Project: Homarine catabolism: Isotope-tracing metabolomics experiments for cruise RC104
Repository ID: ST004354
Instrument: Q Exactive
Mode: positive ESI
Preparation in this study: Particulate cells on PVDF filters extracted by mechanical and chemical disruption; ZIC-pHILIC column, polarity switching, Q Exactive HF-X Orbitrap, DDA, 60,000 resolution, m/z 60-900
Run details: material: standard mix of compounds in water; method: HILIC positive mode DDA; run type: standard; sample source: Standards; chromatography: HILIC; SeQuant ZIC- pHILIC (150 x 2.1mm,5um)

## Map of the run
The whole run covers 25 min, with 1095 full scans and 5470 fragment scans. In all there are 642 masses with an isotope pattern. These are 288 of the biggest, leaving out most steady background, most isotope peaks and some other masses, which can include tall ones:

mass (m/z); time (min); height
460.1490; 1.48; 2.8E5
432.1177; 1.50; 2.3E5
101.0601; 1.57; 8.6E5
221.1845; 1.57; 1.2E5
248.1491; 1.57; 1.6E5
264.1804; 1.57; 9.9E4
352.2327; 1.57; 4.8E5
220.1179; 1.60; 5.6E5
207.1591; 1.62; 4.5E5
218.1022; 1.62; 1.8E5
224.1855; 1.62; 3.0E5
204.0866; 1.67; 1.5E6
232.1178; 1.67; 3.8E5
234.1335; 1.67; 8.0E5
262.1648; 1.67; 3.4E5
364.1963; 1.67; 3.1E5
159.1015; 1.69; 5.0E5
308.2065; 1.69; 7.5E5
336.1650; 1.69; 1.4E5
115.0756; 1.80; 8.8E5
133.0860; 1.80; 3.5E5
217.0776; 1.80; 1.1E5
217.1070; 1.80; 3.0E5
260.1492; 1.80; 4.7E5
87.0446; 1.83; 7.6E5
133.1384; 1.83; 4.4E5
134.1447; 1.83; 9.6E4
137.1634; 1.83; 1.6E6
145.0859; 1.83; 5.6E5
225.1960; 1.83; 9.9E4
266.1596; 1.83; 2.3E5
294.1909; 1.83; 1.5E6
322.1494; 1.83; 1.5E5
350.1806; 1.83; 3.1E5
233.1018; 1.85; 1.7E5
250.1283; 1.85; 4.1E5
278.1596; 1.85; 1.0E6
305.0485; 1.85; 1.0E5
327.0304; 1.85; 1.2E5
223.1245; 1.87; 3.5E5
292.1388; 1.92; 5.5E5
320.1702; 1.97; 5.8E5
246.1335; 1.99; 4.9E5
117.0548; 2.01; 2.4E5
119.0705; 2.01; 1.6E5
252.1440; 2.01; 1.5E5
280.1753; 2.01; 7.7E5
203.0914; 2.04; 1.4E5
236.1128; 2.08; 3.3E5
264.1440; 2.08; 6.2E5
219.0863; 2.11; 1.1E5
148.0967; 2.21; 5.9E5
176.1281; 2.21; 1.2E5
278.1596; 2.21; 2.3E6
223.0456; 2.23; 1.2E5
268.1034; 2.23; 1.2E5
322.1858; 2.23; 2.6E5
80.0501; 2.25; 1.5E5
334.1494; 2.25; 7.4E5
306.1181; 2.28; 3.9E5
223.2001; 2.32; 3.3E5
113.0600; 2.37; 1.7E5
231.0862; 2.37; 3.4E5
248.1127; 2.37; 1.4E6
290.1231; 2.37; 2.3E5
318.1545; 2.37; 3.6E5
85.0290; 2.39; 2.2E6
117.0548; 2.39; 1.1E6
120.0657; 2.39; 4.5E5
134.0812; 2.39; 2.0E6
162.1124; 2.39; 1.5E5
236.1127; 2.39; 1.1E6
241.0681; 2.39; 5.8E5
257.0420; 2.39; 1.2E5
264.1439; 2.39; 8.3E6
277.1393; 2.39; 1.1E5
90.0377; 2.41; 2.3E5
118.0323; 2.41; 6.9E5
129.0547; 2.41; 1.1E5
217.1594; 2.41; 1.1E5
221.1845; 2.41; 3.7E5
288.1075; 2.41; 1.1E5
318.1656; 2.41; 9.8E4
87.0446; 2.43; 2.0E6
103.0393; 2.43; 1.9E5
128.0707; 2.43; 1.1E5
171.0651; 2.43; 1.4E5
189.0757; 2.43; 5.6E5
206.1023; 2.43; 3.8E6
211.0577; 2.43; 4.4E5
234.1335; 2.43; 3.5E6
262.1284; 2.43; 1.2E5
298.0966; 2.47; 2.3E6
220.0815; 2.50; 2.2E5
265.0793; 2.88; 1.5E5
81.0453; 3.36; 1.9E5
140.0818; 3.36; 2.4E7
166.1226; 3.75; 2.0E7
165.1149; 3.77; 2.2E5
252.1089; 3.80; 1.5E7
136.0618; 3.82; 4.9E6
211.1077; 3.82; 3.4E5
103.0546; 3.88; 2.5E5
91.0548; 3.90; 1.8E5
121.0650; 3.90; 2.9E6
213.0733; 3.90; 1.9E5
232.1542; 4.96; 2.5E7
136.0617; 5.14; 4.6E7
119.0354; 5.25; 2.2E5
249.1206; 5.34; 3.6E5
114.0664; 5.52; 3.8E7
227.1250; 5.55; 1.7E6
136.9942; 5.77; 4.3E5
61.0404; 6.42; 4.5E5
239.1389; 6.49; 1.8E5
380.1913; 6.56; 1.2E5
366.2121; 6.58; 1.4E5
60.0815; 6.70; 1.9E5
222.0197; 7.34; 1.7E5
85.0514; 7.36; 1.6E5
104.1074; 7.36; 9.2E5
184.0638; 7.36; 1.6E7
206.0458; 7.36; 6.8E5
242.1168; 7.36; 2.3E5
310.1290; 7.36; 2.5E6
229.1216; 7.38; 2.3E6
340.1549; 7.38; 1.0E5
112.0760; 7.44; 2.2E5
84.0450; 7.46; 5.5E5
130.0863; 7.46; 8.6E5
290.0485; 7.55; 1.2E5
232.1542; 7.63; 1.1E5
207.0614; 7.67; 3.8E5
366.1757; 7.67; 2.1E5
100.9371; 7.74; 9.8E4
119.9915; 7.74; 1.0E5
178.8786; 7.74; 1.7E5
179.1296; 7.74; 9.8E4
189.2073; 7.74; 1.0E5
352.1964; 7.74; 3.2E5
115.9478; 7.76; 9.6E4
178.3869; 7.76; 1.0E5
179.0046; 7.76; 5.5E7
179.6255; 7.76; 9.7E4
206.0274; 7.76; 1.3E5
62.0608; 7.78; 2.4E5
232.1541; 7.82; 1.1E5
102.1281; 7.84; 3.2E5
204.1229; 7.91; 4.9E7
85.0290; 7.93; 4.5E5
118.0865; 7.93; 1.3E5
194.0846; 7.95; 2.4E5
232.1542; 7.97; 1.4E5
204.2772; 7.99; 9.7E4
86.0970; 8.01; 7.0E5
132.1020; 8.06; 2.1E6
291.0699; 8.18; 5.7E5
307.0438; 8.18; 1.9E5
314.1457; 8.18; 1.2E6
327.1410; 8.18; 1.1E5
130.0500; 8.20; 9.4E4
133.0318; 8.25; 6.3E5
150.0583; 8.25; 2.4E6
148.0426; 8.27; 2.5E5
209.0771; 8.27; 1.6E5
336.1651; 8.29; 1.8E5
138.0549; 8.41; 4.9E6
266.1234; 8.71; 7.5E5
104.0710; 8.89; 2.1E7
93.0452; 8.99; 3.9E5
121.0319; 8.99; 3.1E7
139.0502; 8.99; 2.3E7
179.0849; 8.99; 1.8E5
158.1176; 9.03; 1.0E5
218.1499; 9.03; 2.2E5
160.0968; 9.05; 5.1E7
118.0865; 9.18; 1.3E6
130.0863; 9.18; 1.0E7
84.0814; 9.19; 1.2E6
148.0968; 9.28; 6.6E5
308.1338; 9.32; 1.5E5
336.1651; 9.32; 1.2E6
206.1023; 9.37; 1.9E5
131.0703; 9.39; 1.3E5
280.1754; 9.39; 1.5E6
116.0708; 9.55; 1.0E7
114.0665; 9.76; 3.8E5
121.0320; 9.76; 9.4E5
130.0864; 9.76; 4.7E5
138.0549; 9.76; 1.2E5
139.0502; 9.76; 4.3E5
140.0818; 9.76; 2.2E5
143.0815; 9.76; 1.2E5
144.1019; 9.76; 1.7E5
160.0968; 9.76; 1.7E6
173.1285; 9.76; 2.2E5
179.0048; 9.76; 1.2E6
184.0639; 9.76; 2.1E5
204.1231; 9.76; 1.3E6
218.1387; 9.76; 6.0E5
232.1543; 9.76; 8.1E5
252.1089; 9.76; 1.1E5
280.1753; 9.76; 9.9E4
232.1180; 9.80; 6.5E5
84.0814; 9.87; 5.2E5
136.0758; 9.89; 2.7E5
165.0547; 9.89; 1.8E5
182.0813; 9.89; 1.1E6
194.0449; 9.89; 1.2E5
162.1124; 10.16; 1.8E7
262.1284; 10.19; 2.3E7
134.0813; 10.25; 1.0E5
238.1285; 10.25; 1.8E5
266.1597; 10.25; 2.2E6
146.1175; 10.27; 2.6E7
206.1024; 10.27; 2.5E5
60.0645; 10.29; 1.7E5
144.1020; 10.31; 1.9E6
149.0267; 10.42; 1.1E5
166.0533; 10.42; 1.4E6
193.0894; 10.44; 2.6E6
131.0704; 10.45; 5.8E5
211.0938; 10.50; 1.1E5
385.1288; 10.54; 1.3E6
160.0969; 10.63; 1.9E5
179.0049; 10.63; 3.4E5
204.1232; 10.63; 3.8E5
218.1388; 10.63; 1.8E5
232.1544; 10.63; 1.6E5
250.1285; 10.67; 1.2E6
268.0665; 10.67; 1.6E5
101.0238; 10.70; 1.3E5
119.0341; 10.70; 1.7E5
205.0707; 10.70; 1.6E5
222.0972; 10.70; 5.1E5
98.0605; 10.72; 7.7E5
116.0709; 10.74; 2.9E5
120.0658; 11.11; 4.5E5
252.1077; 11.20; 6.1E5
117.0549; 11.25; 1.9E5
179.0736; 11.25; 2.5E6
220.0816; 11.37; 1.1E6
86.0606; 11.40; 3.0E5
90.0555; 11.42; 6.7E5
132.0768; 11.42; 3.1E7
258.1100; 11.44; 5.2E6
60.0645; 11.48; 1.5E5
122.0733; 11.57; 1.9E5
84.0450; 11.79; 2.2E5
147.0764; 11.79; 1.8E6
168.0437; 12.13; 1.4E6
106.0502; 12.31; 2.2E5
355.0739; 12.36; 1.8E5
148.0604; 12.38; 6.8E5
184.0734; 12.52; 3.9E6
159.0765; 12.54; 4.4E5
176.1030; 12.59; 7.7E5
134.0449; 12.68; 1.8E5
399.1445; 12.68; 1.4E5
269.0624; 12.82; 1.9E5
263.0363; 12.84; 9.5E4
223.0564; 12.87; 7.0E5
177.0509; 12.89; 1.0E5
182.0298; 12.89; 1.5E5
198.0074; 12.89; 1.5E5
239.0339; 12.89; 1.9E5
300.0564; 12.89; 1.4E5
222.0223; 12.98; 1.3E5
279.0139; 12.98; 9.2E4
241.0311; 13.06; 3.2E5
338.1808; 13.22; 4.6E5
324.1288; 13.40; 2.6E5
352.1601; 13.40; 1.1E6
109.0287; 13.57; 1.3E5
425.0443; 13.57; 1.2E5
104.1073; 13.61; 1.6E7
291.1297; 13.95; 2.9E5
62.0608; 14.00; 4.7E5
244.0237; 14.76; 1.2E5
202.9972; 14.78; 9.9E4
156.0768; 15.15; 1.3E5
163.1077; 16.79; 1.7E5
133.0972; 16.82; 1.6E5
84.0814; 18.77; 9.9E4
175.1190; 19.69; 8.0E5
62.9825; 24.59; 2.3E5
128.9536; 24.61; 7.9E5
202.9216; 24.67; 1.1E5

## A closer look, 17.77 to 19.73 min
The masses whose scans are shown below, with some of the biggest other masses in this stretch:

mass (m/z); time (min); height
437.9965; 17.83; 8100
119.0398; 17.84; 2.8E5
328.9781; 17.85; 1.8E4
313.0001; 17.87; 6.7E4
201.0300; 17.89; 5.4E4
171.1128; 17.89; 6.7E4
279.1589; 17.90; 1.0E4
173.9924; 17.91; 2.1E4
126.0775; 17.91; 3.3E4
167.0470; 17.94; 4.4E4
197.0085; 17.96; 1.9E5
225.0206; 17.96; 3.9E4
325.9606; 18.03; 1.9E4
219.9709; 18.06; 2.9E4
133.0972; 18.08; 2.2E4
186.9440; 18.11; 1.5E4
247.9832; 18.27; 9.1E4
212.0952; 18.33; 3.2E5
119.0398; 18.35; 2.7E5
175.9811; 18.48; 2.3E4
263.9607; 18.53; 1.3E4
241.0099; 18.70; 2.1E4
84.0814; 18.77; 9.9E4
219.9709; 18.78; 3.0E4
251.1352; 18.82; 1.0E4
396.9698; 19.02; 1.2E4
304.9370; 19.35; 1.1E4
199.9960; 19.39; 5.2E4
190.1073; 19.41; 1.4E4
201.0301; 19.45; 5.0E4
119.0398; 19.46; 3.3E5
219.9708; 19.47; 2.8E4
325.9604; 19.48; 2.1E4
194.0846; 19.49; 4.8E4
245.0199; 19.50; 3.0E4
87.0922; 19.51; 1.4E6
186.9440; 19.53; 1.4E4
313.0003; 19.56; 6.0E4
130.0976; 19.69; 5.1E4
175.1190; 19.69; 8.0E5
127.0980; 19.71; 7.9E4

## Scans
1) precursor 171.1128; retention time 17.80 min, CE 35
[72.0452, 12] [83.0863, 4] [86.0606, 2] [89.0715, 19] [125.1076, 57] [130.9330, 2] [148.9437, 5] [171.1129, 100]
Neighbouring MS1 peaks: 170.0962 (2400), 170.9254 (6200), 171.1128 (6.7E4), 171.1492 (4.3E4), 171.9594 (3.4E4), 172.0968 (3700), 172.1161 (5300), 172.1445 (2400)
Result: C8H15N2O2+; most likely C8H14N2O2 as [M+H]+. No structure assigned. Confidence 0.83. Class: Carboxylic acids and derivatives.
Peak assignments:
171.1129 = C8H15N2O2+ precursor
125.1076 = C7H13N2+
89.0715 = C3H9N2O+
86.0606 = C4H8NO+
83.0863 = C6H11+
72.0452 = C3H6NO+

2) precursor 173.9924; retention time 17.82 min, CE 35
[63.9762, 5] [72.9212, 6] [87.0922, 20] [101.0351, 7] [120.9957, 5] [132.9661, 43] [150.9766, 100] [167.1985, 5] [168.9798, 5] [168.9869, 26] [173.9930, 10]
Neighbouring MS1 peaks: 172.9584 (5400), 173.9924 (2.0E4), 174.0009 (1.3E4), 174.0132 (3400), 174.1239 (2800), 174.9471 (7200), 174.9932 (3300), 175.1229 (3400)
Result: Likely inorganic or metal-containing ion. Confidence 0.80.

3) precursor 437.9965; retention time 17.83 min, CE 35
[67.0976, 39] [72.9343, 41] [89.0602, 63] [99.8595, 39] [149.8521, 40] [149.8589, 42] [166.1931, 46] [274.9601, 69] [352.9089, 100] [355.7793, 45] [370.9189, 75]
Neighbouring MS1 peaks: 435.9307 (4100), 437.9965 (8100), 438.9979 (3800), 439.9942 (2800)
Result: Likely inorganic or metal-containing ion. Confidence 0.65.

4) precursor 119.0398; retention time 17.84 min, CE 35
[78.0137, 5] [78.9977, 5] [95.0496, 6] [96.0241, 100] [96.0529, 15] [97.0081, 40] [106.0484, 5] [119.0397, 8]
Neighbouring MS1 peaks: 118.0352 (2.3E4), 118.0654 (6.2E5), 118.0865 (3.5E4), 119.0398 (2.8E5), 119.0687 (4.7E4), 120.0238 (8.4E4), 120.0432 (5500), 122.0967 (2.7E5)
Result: Reads as aluminium adduct ion (AlC2H8N2O2+). Confidence 0.55.

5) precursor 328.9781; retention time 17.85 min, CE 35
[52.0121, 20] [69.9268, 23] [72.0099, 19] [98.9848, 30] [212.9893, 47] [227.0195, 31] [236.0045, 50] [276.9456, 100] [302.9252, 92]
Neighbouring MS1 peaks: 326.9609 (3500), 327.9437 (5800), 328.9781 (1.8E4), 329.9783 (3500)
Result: Likely inorganic or metal-containing ion. Confidence 0.80.

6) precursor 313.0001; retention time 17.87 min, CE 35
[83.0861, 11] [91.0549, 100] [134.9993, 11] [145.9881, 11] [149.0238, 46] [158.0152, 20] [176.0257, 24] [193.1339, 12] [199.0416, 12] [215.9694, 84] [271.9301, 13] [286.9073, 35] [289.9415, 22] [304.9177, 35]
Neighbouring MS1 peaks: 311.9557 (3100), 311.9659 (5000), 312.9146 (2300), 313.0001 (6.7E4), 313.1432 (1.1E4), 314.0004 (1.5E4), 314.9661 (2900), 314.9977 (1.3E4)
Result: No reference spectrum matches. No confident formula. Low-mass fragments fit 91.0549 C7H7+, 83.0861 C6H11+. Possible markers: 91.0549 (benzyl or tropylium).

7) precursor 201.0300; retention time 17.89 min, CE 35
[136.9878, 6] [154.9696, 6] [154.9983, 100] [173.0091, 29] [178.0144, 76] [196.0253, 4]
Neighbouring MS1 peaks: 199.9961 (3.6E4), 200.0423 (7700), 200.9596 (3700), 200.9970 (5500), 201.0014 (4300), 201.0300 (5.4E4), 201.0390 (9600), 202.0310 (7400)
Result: Reads as magnesium adduct ion (MgC6H11NO3S+). Confidence 0.65.

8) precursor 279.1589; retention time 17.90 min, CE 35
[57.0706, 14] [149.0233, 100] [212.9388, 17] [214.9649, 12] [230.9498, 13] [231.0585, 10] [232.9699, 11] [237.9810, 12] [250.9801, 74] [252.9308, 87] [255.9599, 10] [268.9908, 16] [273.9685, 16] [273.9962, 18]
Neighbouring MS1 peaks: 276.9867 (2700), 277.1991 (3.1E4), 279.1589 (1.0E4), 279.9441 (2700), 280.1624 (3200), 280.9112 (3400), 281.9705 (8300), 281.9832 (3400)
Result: C16H23O4+; most likely C16H22O4 as [M+H]+. No structure assigned. Some main peaks are unassigned, so the spectrum may be mixed.

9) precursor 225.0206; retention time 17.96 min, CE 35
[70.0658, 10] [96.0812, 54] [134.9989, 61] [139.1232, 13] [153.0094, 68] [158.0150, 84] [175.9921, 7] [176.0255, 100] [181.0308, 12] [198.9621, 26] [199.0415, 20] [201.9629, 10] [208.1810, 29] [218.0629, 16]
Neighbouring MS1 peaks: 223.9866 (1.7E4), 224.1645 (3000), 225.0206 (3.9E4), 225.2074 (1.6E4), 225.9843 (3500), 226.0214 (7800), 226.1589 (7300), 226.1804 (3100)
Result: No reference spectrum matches. No confident formula. Precursor loses CO2 to 181.0308.

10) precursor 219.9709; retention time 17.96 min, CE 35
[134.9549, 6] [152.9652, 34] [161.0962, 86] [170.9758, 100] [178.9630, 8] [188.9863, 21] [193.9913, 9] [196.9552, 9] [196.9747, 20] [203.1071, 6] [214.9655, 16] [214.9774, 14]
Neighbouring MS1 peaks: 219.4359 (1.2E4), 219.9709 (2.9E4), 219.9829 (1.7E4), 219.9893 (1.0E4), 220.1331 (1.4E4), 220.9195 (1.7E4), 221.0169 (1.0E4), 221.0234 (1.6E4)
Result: Likely inorganic or metal-containing ion. Confidence 0.80. The spectrum may be mixed.

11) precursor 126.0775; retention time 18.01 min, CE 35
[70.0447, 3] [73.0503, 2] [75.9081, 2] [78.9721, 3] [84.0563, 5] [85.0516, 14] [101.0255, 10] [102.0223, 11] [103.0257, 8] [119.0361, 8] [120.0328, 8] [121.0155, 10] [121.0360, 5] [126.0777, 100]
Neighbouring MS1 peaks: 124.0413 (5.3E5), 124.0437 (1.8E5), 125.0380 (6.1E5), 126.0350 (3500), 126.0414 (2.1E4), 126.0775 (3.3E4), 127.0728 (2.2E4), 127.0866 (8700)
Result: The ion is C4H8N5+.

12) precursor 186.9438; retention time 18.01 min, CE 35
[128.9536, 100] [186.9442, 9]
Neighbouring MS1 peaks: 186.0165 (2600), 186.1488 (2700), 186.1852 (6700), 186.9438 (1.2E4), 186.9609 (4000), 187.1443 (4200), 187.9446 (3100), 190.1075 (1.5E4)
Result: Likely inorganic or metal-containing ion. Confidence 0.80.

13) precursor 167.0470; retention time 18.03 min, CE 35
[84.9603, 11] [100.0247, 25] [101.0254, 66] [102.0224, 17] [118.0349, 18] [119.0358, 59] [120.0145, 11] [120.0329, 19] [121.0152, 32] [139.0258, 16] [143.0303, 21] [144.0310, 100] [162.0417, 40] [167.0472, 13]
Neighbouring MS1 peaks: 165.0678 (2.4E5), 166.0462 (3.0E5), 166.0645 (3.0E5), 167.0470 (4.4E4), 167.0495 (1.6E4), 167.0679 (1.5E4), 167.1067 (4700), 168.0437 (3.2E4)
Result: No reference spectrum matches. No confident formula.

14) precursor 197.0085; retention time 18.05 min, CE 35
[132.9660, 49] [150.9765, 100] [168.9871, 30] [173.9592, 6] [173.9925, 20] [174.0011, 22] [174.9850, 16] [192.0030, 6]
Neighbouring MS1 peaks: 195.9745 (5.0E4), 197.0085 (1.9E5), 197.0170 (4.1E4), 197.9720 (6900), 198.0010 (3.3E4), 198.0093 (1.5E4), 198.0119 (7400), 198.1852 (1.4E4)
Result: Likely inorganic or metal-containing ion. Confidence 0.80.

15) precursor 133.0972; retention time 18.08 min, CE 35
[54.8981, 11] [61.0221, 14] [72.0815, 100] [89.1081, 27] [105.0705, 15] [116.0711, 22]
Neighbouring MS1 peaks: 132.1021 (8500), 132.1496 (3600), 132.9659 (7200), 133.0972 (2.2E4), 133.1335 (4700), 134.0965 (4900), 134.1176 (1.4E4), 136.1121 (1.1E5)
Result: The ion is C5H13N2O2+. Confidence 1.00.
Peak assignments:
116.0711 = C5H10NO2+
89.1081 = C4H13N2+
72.0815 = C4H10N+
Possible structures for C5H12N2O2 [M+H]+ (probability):
4-aminobutylcarbamic acid, NCCCCNC(=O)O (0.11)
not listed (0.89)

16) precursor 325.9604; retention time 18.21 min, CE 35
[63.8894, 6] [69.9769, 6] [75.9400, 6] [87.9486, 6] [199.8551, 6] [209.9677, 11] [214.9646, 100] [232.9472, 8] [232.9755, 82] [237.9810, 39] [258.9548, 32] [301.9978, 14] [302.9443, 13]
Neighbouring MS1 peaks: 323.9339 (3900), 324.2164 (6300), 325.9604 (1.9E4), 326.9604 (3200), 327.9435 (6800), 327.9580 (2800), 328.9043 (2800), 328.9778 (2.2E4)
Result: Likely inorganic or metal-containing ion. Confidence 0.80.

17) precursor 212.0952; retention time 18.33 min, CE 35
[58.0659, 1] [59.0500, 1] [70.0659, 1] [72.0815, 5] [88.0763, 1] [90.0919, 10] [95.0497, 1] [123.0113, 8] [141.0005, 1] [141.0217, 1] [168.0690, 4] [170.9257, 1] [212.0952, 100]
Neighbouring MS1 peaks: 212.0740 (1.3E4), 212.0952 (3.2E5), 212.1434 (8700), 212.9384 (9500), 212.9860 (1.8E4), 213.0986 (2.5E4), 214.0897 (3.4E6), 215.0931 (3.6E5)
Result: The ion is C7H18NO4S+. Confidence 1.00. Class: Organic sulfonic acids and derivatives.
Peak assignments:
212.0952 = C7H18NO4S+ precursor
168.0690 = C5H14NO3S+
141.0217 = C3H9O4S+
123.0113 = C3H7O3S+
95.0497 = C6H7O+
90.0919 = C4H12NO+
88.0763 = C4H10NO+
72.0815 = C4H10N+
70.0659 = C4H8N+
59.0500 = C3H7O+
58.0659 = C3H8N+

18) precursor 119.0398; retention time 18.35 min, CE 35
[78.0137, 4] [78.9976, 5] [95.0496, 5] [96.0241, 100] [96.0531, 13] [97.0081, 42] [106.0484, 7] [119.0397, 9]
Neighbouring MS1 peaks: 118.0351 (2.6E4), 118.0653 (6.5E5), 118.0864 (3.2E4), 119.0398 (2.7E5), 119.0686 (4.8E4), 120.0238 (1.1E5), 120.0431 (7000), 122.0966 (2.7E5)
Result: Reads as aluminium adduct ion (AlC2H8N2O2+). Confidence 0.55.

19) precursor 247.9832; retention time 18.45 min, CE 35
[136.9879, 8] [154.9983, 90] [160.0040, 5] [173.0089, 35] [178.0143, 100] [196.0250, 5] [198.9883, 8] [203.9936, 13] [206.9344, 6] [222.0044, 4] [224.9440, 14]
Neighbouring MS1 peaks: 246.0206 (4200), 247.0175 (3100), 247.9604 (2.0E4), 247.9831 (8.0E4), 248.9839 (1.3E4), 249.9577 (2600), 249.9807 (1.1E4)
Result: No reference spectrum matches. No confident formula. Precursor loses CO2 to 203.9936. Low-mass fragments fit 173.0089 C6H5O6+.

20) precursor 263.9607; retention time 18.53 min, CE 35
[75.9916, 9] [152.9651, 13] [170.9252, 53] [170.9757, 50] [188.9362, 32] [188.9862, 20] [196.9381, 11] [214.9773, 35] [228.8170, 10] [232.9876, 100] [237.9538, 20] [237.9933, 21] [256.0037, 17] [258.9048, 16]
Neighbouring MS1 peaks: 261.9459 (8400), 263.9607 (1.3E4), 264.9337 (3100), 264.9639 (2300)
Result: Likely inorganic or metal-containing ion. Confidence 0.65.

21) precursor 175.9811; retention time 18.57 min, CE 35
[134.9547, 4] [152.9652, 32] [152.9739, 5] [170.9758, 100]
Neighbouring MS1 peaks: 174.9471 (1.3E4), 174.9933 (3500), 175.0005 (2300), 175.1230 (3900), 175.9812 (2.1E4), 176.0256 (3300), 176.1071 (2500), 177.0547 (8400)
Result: Likely inorganic or metal-containing ion. Confidence 0.80.

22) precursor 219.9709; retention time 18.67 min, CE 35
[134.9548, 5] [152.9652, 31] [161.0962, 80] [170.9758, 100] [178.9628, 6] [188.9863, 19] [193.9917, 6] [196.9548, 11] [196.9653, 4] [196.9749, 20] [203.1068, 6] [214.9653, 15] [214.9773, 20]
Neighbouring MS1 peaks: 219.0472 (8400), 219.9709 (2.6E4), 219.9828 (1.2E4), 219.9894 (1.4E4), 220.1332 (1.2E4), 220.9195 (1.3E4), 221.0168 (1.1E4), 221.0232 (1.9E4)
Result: Likely inorganic or metal-containing ion. Confidence 0.80. The spectrum may be mixed.

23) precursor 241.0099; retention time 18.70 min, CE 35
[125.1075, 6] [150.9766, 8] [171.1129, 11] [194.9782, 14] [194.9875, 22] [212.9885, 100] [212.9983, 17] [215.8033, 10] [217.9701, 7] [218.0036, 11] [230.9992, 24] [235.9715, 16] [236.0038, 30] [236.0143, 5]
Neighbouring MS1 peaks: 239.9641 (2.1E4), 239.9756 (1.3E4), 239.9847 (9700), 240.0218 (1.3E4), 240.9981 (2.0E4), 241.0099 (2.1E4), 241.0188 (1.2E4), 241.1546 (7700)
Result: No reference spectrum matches. No confident formula. The spectrum may be mixed.

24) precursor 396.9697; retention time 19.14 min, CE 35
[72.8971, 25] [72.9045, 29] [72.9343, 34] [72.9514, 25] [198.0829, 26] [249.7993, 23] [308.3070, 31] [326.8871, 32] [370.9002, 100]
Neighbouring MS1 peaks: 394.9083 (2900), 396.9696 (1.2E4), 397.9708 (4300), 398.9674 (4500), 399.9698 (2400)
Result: Likely inorganic or metal-containing ion. Confidence 0.65.

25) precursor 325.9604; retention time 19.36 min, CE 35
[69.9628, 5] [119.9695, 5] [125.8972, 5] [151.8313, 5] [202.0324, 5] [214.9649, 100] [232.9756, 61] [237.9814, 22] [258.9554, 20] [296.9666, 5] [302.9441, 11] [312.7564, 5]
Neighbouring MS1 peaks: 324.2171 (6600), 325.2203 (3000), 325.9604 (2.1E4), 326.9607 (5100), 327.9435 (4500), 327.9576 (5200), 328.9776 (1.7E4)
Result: Likely inorganic or metal-containing ion. Confidence 0.80.

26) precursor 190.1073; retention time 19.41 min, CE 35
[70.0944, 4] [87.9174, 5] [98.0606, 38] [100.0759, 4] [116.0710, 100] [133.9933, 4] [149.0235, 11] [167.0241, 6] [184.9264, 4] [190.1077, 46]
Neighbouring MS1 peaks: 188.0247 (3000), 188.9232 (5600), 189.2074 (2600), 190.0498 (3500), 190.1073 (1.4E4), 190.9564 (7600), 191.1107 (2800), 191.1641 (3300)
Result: Tentative composition C8H16NO4+. The call may need more than this one scan. Confidence 0.84.
Peak assignments:
190.1077 = C8H16NO4+ precursor
116.0710 = C5H10NO2+
100.0759 = C5H10NO+
98.0606 = C5H8NO+

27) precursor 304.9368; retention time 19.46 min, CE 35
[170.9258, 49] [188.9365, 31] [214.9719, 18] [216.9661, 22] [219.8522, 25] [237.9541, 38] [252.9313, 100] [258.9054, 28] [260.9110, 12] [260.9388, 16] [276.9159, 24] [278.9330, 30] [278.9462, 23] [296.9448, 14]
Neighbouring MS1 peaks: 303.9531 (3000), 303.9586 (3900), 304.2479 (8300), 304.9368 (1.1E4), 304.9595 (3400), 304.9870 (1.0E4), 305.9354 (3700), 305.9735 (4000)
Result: Likely inorganic or metal-containing ion. Confidence 0.80. The spectrum may be mixed.

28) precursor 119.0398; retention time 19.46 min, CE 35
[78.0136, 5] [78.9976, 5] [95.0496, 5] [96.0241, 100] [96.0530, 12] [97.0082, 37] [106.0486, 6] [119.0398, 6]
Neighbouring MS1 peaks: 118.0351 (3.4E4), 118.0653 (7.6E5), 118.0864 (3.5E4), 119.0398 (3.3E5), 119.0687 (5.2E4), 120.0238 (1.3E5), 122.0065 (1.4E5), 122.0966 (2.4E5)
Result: Reads as aluminium adduct ion (AlC2H8N2O2+). Confidence 0.55.

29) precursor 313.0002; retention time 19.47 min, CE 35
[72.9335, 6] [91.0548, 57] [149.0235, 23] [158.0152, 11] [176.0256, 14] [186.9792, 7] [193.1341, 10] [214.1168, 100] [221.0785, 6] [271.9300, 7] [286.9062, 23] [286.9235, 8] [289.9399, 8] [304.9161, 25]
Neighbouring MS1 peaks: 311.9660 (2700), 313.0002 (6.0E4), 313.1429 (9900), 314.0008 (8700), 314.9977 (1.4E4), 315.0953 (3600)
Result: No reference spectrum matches. No confident formula. Low-mass fragments fit 149.0235 C8H5O3+, 91.0548 C7H7+. Possible markers: 149.0235 (phthalate), 91.0548 (benzyl or tropylium).

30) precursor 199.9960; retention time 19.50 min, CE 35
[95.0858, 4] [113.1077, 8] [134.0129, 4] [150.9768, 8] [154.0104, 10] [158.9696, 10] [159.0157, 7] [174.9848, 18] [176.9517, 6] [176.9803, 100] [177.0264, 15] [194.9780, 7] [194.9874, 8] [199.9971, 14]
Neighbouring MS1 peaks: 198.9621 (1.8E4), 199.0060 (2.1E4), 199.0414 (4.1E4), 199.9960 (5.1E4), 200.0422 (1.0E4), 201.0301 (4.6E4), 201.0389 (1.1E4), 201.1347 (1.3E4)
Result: Likely inorganic or metal-containing ion. Confidence 0.80.

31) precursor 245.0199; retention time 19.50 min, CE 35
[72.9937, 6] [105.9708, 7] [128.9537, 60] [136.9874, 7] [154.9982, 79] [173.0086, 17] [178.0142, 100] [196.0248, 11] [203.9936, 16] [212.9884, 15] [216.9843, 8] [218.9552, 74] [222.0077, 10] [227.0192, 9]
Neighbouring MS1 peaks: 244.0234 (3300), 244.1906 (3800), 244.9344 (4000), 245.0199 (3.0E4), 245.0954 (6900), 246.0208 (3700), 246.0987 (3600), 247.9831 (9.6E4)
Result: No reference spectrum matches. No confident formula.

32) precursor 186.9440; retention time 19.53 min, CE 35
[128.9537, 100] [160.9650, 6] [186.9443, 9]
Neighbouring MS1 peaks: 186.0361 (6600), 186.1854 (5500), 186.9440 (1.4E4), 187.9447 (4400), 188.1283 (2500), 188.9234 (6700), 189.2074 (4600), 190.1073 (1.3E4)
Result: Likely inorganic or metal-containing ion. Confidence 0.80.

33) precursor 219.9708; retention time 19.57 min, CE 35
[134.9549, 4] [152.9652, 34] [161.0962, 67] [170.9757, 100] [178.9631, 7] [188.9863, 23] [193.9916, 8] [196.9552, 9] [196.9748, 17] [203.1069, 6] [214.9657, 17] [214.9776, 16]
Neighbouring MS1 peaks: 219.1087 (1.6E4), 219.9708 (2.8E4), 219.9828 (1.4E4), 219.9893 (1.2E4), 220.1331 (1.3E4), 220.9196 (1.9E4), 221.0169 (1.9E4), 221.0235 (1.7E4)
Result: Likely inorganic or metal-containing ion. Confidence 0.80. The spectrum may be mixed.

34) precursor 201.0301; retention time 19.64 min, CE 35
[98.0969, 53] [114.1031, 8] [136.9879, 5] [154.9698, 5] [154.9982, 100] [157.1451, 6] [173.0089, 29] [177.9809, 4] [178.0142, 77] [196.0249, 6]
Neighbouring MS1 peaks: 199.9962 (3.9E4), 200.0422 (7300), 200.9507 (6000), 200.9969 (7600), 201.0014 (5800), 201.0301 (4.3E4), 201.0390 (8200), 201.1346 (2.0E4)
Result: Reads as magnesium adduct ion (MgC6H11NO3S+). Confidence 0.65. The spectrum may be mixed.

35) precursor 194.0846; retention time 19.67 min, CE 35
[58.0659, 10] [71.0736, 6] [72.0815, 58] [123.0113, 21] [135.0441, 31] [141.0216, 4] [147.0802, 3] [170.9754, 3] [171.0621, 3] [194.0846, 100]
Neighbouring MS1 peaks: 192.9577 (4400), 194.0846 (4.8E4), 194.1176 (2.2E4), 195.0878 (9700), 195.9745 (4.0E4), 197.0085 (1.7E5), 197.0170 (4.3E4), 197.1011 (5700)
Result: Tentative composition C7H16NO3S+. Confidence 0.77.
Peak assignments:
194.0846 = C7H16NO3S+ precursor
123.0113 = C3H7O3S+
72.0815 = C4H10N+
58.0659 = C3H8N+

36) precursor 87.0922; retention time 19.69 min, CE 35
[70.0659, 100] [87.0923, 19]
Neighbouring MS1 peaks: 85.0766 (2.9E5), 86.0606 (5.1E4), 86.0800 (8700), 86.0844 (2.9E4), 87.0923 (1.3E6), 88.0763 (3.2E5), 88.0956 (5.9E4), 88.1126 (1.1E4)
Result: C4H11N2+; most likely C4H10N2 as [M+H]+. No structure assigned. Confidence 0.85.
Peak assignments:
87.0923 = C4H11N2+ precursor
70.0659 = C4H8N+
Possible structures for C4H10N2 [M+H]+ (probability):
2-methylprop-1-ene-1,1-diamine, CC(C)=C(N)N (0.11)
1-imino-2-methylpropan-2-amine, CC(C)(N)C=N (0.04)
but-3-ene-1,1-diamine, C=CCC(N)N (0.04)
2-(methylideneamino)propan-2-amine, C=NC(C)(C)N (0.04)
pyrrolidin-3-amine, NC1CCNC1 (0.03)
not listed (0.74)

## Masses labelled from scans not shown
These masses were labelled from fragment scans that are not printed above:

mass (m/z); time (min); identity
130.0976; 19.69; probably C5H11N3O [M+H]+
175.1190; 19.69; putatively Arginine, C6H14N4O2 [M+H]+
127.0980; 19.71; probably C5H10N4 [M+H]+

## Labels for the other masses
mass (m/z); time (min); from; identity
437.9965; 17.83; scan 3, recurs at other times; probably an inorganic or metal-containing ion (perhaps background, or a peak's tail)
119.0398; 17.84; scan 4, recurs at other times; probably an aluminium adduct ion (perhaps background, or a peak's tail)
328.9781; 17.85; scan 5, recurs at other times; probably an inorganic or metal-containing ion (perhaps background, or a peak's tail)
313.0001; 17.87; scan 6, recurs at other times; unlabelled (perhaps background, or a peak's tail)
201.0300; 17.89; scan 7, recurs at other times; probably a magnesium adduct ion (perhaps background, or a peak's tail)
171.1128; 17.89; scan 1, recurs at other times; probably C8H14N2O2 [M+H]+ (perhaps background, or a peak's tail)
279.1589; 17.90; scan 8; probably C16H22O4 [M+H]+ (the spectrum may be mixed)
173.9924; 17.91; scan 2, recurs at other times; probably an inorganic or metal-containing ion (perhaps background, or a peak's tail)
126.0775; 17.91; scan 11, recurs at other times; probably C4H8N5+ (perhaps background, or a peak's tail)
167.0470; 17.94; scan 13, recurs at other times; unlabelled (perhaps background, or a peak's tail)
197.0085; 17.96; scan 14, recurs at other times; probably an inorganic or metal-containing ion (perhaps background, or a peak's tail)
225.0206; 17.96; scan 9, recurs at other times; unlabelled (perhaps background, or a peak's tail)
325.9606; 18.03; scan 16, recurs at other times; probably an inorganic or metal-containing ion (perhaps background, or a peak's tail)
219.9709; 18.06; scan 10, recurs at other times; probably an inorganic or metal-containing ion (perhaps background, or a peak's tail)
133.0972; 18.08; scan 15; C5H13N2O2+
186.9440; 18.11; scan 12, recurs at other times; probably an inorganic or metal-containing ion (perhaps background, or a peak's tail)
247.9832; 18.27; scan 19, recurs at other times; unlabelled (perhaps background, or a peak's tail)
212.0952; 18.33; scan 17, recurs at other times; C7H18NO4S+ (perhaps background, or a peak's tail)
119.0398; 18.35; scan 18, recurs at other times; probably an aluminium adduct ion (perhaps background, or a peak's tail)
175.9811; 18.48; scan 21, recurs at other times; probably an inorganic or metal-containing ion (perhaps background, or a peak's tail)
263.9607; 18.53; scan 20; probably an inorganic or metal-containing ion
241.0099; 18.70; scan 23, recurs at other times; unlabelled (perhaps background, or a peak's tail)
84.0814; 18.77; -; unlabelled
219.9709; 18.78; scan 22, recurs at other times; probably an inorganic or metal-containing ion (perhaps background, or a peak's tail)
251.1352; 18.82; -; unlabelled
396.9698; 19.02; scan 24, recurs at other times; probably an inorganic or metal-containing ion (perhaps background, or a peak's tail)
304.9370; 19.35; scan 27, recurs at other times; probably an inorganic or metal-containing ion (perhaps background, or a peak's tail)
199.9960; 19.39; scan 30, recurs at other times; probably an inorganic or metal-containing ion (perhaps background, or a peak's tail)
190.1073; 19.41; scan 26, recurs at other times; tentatively C8H16NO4+ (perhaps background, or a peak's tail)
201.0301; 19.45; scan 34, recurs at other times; probably a magnesium adduct ion (perhaps background, or a peak's tail)
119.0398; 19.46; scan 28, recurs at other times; probably an aluminium adduct ion (perhaps background, or a peak's tail)
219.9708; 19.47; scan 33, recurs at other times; probably an inorganic or metal-containing ion (perhaps background, or a peak's tail)
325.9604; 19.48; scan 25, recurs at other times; probably an inorganic or metal-containing ion (perhaps background, or a peak's tail)
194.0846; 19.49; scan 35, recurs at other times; tentatively C7H16NO3S+ (perhaps background, or a peak's tail)
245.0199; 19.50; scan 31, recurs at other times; unlabelled (perhaps background, or a peak's tail)
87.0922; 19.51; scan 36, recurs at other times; probably C4H10N2 [M+H]+ (perhaps background, or a peak's tail)
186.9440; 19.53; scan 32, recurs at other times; probably an inorganic or metal-containing ion (perhaps background, or a peak's tail)
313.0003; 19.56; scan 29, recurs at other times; unlabelled (perhaps background, or a peak's tail)